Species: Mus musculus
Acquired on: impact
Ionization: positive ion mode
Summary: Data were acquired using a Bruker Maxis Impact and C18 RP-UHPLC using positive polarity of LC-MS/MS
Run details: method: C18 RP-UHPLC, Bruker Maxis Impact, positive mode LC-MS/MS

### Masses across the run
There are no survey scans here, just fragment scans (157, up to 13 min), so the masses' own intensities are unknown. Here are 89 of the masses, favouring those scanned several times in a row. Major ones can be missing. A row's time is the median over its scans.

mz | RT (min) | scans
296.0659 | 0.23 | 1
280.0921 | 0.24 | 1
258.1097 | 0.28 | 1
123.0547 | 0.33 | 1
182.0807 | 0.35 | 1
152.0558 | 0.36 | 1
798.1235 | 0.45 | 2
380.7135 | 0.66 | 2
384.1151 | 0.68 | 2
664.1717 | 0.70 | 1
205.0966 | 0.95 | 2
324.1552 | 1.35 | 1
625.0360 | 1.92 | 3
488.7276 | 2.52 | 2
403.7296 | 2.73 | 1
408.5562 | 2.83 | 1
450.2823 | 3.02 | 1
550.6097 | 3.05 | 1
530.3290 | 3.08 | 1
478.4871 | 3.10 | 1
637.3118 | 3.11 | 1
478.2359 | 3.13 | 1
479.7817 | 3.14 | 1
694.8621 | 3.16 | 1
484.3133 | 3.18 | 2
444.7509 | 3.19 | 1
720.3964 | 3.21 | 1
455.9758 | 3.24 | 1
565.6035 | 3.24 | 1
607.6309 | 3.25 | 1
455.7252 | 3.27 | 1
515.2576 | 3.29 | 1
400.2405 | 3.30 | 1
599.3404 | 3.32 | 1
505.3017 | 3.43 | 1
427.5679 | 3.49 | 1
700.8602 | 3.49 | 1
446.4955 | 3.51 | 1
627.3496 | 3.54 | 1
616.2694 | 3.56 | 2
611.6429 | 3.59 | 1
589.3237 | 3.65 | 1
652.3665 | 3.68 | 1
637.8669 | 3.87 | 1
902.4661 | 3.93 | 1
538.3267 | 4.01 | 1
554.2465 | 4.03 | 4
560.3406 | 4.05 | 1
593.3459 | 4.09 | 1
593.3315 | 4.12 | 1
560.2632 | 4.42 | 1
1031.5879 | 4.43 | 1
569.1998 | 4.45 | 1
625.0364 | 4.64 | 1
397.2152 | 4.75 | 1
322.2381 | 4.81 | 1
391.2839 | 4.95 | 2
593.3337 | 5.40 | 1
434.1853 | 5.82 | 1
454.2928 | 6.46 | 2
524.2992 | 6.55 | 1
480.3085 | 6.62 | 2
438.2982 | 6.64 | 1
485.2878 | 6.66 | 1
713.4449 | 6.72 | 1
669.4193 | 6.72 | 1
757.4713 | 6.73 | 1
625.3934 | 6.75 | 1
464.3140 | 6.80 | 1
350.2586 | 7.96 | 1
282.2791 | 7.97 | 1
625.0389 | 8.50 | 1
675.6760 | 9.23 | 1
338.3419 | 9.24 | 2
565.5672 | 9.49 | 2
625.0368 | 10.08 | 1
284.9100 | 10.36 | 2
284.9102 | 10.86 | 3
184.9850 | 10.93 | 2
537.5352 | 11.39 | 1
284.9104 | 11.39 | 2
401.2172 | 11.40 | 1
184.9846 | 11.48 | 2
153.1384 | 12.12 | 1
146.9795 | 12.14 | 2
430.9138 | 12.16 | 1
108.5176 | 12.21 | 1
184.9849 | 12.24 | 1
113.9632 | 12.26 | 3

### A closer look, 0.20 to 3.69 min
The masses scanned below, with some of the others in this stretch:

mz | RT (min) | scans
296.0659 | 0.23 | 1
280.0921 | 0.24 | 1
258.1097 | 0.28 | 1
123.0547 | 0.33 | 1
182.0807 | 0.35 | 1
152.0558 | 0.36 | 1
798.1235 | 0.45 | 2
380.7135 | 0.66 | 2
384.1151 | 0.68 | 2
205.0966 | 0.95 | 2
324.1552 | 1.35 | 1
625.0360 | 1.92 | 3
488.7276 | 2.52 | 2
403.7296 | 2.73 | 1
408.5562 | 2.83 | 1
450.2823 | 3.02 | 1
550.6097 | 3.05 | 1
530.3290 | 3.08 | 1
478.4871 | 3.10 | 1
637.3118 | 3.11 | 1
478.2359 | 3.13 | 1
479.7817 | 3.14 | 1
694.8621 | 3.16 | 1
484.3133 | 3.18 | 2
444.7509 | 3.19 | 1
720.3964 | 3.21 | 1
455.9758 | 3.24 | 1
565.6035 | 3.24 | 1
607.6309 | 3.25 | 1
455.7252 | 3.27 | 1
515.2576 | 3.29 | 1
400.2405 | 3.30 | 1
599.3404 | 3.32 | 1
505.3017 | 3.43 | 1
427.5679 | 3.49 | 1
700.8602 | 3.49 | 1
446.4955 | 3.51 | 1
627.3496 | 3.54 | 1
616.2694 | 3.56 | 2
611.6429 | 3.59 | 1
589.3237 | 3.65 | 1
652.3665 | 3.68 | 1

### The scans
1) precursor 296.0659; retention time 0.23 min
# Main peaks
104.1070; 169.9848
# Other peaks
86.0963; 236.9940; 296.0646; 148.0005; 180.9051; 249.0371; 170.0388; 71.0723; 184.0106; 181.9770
[M+K]+ of C8H20NO6P, probably Glycero-3-phosphocholine, C[N+](C)(C)CCOP(=O)([O-])OCC(O)CO. Estimated probability 0.81. Likely class: Glycerophospholipids.
Assigned peaks:
- 296.0646: C8H20KNO6P+ precursor
- 104.1070: C5H14NO+ choline
- 86.0963: C5H12N+
Ranked candidates for C8H20NO6P [M+K]+:
- 0.81 Glycero-3-phosphocholine, C[N+](C)(C)CCOP(=O)([O-])OCC(O)CO
- 0.19 none of these

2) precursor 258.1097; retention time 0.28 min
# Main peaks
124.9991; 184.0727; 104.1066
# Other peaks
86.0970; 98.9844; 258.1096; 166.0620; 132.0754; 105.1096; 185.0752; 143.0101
Elutes with scan 1, and the two masses fit one molecule, C8H20NO6P, as [M+K]+ there and [M+H]+ here. [M+H]+, C8H20NO6P, C[N+](C)(C)CCOP(=O)([O-])OCC(O)CO, Glycero-3-phosphocholine [level 2] Regioisomers cannot be ruled out by MS2. (Lipids and lipid-like molecules > Glycerophospholipids).
Assigned peaks:
- 258.1096: C8H21NO6P+ precursor
- 184.0727: C5H15NO4P+ phosphocholine head group
- 166.0620: C5H13NO3P+ (piece *P(=O)([O-])OCC[N+](C)(C)C)
- 124.9991: C2H6O4P+ (C6H15NO2 lost)
- 104.1066: C5H14NO+ choline
- 98.9844: H4O4P+ (C8H17NO2 lost)
- 86.0970: C5H12N+ (C3H9O6P lost)

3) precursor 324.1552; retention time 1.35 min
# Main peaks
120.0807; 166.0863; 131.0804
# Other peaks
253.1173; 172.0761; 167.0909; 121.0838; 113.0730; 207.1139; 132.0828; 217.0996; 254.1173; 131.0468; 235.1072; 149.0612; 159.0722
Likely Ala-Ser-Phe, CC(N)C(=O)NC(CO)C(=O)NC(Cc1ccccc1)C(=O)O or a close isomer (C15H21N3O5, [M+H]+). Estimated probability 0.77. Likely class: Polypeptides.
Assigned peaks:
- 253.1173: C12H17N2O4+ (C3H5NO lost)
- 172.0761: C11H10NO+ (C4H12N2O4 lost)
- 166.0863: C9H12NO2+ (C6H10N2O3 lost)
- 131.0804: C5H11N2O2+ (C10H11NO3 lost)
- 120.0807: C8H10N+

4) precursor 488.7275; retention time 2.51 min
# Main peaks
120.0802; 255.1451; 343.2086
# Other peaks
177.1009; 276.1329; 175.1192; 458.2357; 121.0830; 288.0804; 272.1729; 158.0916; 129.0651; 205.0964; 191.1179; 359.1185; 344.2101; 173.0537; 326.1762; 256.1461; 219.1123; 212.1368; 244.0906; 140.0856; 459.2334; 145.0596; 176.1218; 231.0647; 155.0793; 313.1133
By mass alone: 158.0916 C6H12N3O2+, 129.0651 C5H9N2O2+, 120.0802 C8H10N+. Often a marker: 120.0802 (phenylalanine immonium); isomers are possible. Formula: undetermined. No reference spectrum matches.

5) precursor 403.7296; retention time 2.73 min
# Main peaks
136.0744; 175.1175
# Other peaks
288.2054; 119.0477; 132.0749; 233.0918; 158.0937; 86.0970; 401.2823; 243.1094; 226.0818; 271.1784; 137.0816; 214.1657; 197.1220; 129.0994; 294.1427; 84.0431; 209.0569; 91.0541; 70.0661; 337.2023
By mass alone: 137.0816 C6H9N4+, 91.0541 C7H7+. Formula: undetermined. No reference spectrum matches.

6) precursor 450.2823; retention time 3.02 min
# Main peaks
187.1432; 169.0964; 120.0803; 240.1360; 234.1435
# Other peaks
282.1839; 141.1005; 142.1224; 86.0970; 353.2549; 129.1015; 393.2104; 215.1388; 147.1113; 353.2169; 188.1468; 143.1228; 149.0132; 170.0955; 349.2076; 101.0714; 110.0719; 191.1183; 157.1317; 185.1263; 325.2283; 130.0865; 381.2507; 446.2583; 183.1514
By mass alone: 170.0955 C12H12N+, 142.1224 C8H16NO+, 130.0865 C6H12NO2+, 120.0803 C8H10N+, 101.0714 C4H9N2O+. Often a marker: 120.0803 (phenylalanine immonium); isomers are possible. Formula: undetermined. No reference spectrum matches.

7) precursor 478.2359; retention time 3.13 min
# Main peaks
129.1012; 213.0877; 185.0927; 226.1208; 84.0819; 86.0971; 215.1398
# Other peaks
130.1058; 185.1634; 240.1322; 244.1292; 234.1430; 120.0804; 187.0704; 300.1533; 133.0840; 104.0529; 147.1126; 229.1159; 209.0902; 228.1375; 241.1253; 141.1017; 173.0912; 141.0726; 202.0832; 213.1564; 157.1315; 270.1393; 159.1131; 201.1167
By mass alone: 173.0912 C7H13N2O3+, 147.1126 C6H15N2O2+, 141.1017 C7H13N2O+, 120.0804 C8H10N+. Often a marker: 120.0804 (phenylalanine immonium); isomers are possible. Formula: undetermined. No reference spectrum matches.

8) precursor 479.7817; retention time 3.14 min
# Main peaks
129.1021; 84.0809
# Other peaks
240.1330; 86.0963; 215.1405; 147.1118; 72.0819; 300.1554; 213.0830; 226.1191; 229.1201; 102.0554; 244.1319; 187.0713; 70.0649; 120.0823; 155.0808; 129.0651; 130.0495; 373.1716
By mass alone: 155.0808 C7H11N2O2+, 147.1118 C6H15N2O2+, 130.0495 C5H8NO3+, 129.1021 C6H13N2O+, 129.0651 C5H9N2O2+, 86.0963 C5H12N+, 84.0809 C5H10N+, 70.0649 C4H8N+. Often a marker: 86.0963 (leucine or isoleucine immonium), 84.0809 (lysine or pipecolate immonium); isomers are possible. Formula: undetermined. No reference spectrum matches.

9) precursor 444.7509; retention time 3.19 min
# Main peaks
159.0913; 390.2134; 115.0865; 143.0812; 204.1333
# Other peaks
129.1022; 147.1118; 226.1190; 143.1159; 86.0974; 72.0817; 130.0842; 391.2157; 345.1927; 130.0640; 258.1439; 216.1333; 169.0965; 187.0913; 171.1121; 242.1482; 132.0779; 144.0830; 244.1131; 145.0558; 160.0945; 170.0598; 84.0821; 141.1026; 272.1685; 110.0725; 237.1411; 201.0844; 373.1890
By mass alone: 169.0965 C8H13N2O2+, 159.0913 C10H11N2+, 147.1118 C6H15N2O2+, 143.0812 C6H11N2O2+, 129.1022 C6H13N2O+, 115.0865 C5H11N2O+. Often a marker: 159.0913 (tryptophan immonium); isomers are possible. Formula: undetermined. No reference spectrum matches.

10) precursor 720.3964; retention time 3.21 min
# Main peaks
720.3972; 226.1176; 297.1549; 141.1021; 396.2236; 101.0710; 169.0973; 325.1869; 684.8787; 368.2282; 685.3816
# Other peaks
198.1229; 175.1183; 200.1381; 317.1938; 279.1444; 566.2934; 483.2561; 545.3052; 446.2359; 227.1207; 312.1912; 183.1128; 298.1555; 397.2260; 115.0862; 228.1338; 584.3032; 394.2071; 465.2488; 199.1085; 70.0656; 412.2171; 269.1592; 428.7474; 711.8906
By mass alone: 141.1021 C7H13N2O+, 115.0862 C5H11N2O+, 101.0710 C4H9N2O+, 70.0656 C4H8N+. Formula: undetermined. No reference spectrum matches.

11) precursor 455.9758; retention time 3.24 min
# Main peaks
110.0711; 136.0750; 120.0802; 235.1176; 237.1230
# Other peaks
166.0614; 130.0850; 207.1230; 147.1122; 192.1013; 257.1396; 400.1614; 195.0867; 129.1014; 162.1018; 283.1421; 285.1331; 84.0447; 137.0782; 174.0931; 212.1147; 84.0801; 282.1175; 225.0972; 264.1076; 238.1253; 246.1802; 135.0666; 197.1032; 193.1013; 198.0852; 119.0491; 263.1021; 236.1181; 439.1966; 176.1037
By mass alone: 162.1018 C9H12N3+, 147.1122 C6H15N2O2+, 120.0802 C8H10N+, 110.0711 C5H8N3+, 84.0801 C5H10N+, 84.0447 C4H6NO+. Often a marker: 120.0802 (phenylalanine immonium), 110.0711 (histidine immonium); isomers are possible. Formula: undetermined. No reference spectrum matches.

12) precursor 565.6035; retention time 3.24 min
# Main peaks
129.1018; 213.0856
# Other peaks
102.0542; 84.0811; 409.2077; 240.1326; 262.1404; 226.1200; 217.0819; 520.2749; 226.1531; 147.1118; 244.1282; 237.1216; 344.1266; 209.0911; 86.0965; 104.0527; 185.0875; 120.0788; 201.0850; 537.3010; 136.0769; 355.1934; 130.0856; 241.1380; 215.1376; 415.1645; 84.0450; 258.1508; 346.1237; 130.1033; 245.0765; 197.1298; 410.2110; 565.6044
By mass alone: 147.1118 C6H15N2O2+, 129.1018 C6H13N2O+, 102.0542 C4H8NO2+, 86.0965 C5H12N+, 84.0811 C5H10N+. Often a marker: 84.0811 (lysine or pipecolate immonium); isomers are possible. Formula: undetermined. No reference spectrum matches.

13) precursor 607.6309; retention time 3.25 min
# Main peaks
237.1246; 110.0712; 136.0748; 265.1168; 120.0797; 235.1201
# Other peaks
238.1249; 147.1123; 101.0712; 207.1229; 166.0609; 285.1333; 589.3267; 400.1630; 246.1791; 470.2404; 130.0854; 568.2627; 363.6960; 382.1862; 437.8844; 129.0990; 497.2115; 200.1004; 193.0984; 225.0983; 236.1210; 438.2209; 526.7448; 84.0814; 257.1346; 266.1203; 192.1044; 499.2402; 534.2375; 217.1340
By mass alone: 147.1123 C6H15N2O2+, 110.0712 C5H8N3+, 101.0712 C4H9N2O+. Often a marker: 110.0712 (histidine immonium); isomers are possible. Formula: undetermined. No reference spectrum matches.

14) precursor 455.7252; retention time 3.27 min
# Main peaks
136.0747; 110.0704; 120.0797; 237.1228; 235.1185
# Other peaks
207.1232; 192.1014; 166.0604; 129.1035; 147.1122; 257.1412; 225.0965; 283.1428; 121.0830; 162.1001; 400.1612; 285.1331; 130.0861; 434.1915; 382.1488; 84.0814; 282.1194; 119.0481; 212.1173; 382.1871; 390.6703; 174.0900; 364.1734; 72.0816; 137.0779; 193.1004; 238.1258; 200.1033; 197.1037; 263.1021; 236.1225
By mass alone: 147.1122 C6H15N2O2+, 130.0861 C6H12NO2+, 110.0704 C5H8N3+. Often a marker: 110.0704 (histidine immonium); isomers are possible. Formula: undetermined. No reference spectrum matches.

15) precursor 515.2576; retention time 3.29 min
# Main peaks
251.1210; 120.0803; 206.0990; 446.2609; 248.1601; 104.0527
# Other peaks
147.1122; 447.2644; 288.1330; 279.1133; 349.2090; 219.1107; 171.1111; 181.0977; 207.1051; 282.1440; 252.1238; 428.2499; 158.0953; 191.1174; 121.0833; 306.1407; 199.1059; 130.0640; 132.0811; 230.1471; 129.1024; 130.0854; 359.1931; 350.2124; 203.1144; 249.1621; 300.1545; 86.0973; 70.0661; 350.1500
By mass alone: 147.1122 C6H15N2O2+, 132.0811 C9H10N+, 129.1024 C6H13N2O+, 120.0803 C8H10N+. Often a marker: 120.0803 (phenylalanine immonium); isomers are possible. Formula: undetermined. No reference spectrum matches.

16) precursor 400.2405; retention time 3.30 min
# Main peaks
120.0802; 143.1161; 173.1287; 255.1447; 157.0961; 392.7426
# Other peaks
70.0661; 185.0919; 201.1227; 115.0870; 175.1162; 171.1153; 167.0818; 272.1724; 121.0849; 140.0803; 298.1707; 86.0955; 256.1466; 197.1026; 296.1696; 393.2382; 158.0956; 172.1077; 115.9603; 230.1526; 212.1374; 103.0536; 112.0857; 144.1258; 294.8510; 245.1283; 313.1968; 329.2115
By mass alone: 172.1077 C7H14N3O2+, 158.0956 C11H12N+, 120.0802 C8H10N+. Often a marker: 120.0802 (phenylalanine immonium); isomers are possible. Formula: undetermined. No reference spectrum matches.

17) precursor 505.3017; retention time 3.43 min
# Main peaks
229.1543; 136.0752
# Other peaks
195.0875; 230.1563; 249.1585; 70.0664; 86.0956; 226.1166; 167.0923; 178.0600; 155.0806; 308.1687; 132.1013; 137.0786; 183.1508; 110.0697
[M+H]+ of C26H40N4O6; a weak lead is CCC(C)C(NC(=O)C1CCCN1C(=O)C(NC(=O)C(N)Cc1ccc(O)cc1)C(C)CC)C(=O)O or something close to it. Estimated probability 0.52.
Assigned peaks:
- 249.1585: C14H21N2O2+
- 229.1543: C11H21N2O3+
- 195.0875: C8H11N4O2+
- 178.0600: C8H8N3O2+
- 167.0923: C7H11N4O+
- 155.0806: C7H11N2O2+
- 136.0752: C8H10NO+
- 86.0956: C5H12N+

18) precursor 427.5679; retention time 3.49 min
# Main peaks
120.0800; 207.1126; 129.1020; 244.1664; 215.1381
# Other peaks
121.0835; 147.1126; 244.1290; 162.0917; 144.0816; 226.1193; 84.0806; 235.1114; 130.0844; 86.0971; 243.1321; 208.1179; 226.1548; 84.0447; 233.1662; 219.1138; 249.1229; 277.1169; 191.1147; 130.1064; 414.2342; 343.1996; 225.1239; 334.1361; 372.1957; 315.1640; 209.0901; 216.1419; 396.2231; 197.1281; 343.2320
By mass alone: 147.1126 C6H15N2O2+, 129.1020 C6H13N2O+, 120.0800 C8H10N+, 84.0806 C5H10N+, 84.0447 C4H6NO+. Often a marker: 120.0800 (phenylalanine immonium); isomers are possible. Formula: undetermined. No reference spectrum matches.

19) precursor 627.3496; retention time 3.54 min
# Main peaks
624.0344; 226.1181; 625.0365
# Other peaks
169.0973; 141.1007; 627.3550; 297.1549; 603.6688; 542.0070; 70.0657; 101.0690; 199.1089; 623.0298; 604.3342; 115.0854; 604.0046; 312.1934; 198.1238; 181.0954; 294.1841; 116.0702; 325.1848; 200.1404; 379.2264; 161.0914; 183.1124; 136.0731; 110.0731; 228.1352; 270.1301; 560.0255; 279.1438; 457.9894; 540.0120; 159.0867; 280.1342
By mass alone: 161.0914 C6H13N2O3+, 116.0702 C5H10NO2+. Formula: undetermined. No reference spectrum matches.

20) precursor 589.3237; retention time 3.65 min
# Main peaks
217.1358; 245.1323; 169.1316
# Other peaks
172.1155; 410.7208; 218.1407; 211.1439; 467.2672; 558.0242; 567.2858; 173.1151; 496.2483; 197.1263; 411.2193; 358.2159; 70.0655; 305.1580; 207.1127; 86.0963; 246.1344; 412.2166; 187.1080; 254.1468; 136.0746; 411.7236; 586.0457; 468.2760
Best ion formula, uncertain: C30H45N4O8+. Another ion of the same compound would help confirm this. Some main peaks are unassigned, so the spectrum may be mixed.

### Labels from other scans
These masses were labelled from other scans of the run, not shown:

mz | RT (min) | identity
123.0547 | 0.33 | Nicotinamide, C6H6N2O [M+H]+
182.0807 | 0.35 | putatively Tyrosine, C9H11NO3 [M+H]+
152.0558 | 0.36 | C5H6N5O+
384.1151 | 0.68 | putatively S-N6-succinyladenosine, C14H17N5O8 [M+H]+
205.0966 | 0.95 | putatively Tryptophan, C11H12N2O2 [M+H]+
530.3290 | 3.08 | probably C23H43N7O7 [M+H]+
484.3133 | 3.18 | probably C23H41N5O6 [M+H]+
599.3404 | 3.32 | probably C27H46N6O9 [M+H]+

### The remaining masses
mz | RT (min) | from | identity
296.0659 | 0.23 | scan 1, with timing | probably [M+K]+ of the molecule that gives 258.1097 (putatively Glycero-3-phosphocholine)
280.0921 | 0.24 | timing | probably [M+Na]+ of the molecule that gives 258.1097 (putatively Glycero-3-phosphocholine)
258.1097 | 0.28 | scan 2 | putatively Glycero-3-phosphocholine, C8H20NO6P [M+H]+
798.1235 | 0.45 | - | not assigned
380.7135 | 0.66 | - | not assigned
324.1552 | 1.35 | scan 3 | likely Ala-Ser-Phe or an isomer, C15H21N3O5 [M+H]+
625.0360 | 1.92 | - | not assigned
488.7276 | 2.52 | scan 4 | not assigned
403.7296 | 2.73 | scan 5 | not assigned
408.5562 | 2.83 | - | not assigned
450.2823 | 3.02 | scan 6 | not assigned
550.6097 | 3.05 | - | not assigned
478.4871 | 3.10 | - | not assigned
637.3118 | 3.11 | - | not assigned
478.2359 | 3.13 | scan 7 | not assigned
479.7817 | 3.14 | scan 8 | not assigned
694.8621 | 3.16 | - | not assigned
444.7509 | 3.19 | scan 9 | not assigned
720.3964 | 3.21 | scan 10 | not assigned
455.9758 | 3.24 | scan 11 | not assigned
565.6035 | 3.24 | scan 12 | not assigned
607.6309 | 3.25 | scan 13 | not assigned
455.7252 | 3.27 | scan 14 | not assigned
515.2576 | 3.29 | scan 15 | not assigned
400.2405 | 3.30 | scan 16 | not assigned
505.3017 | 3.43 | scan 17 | tentatively CCC(C)C(NC(=O)C1CCCN1C(=O)C(NC(=O)C(N)Cc1ccc(O)cc1)C(C)CC)C(=O)O or an isomer, C26H40N4O6 [M+H]+
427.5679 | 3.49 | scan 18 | not assigned
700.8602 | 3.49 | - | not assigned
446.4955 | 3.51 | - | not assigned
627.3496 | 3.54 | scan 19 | not assigned
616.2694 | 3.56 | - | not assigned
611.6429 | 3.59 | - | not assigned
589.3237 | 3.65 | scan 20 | tentatively C30H45N4O8+ (the spectrum may be mixed)
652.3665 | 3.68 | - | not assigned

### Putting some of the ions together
- At 0.28 min, 3 masses probably come from one molecule, putatively Glycero-3-phosphocholine (C8H20NO6P): 258.1097 [M+H]+, 280.0921 [M+Na]+ and 296.0659 [M+K]+.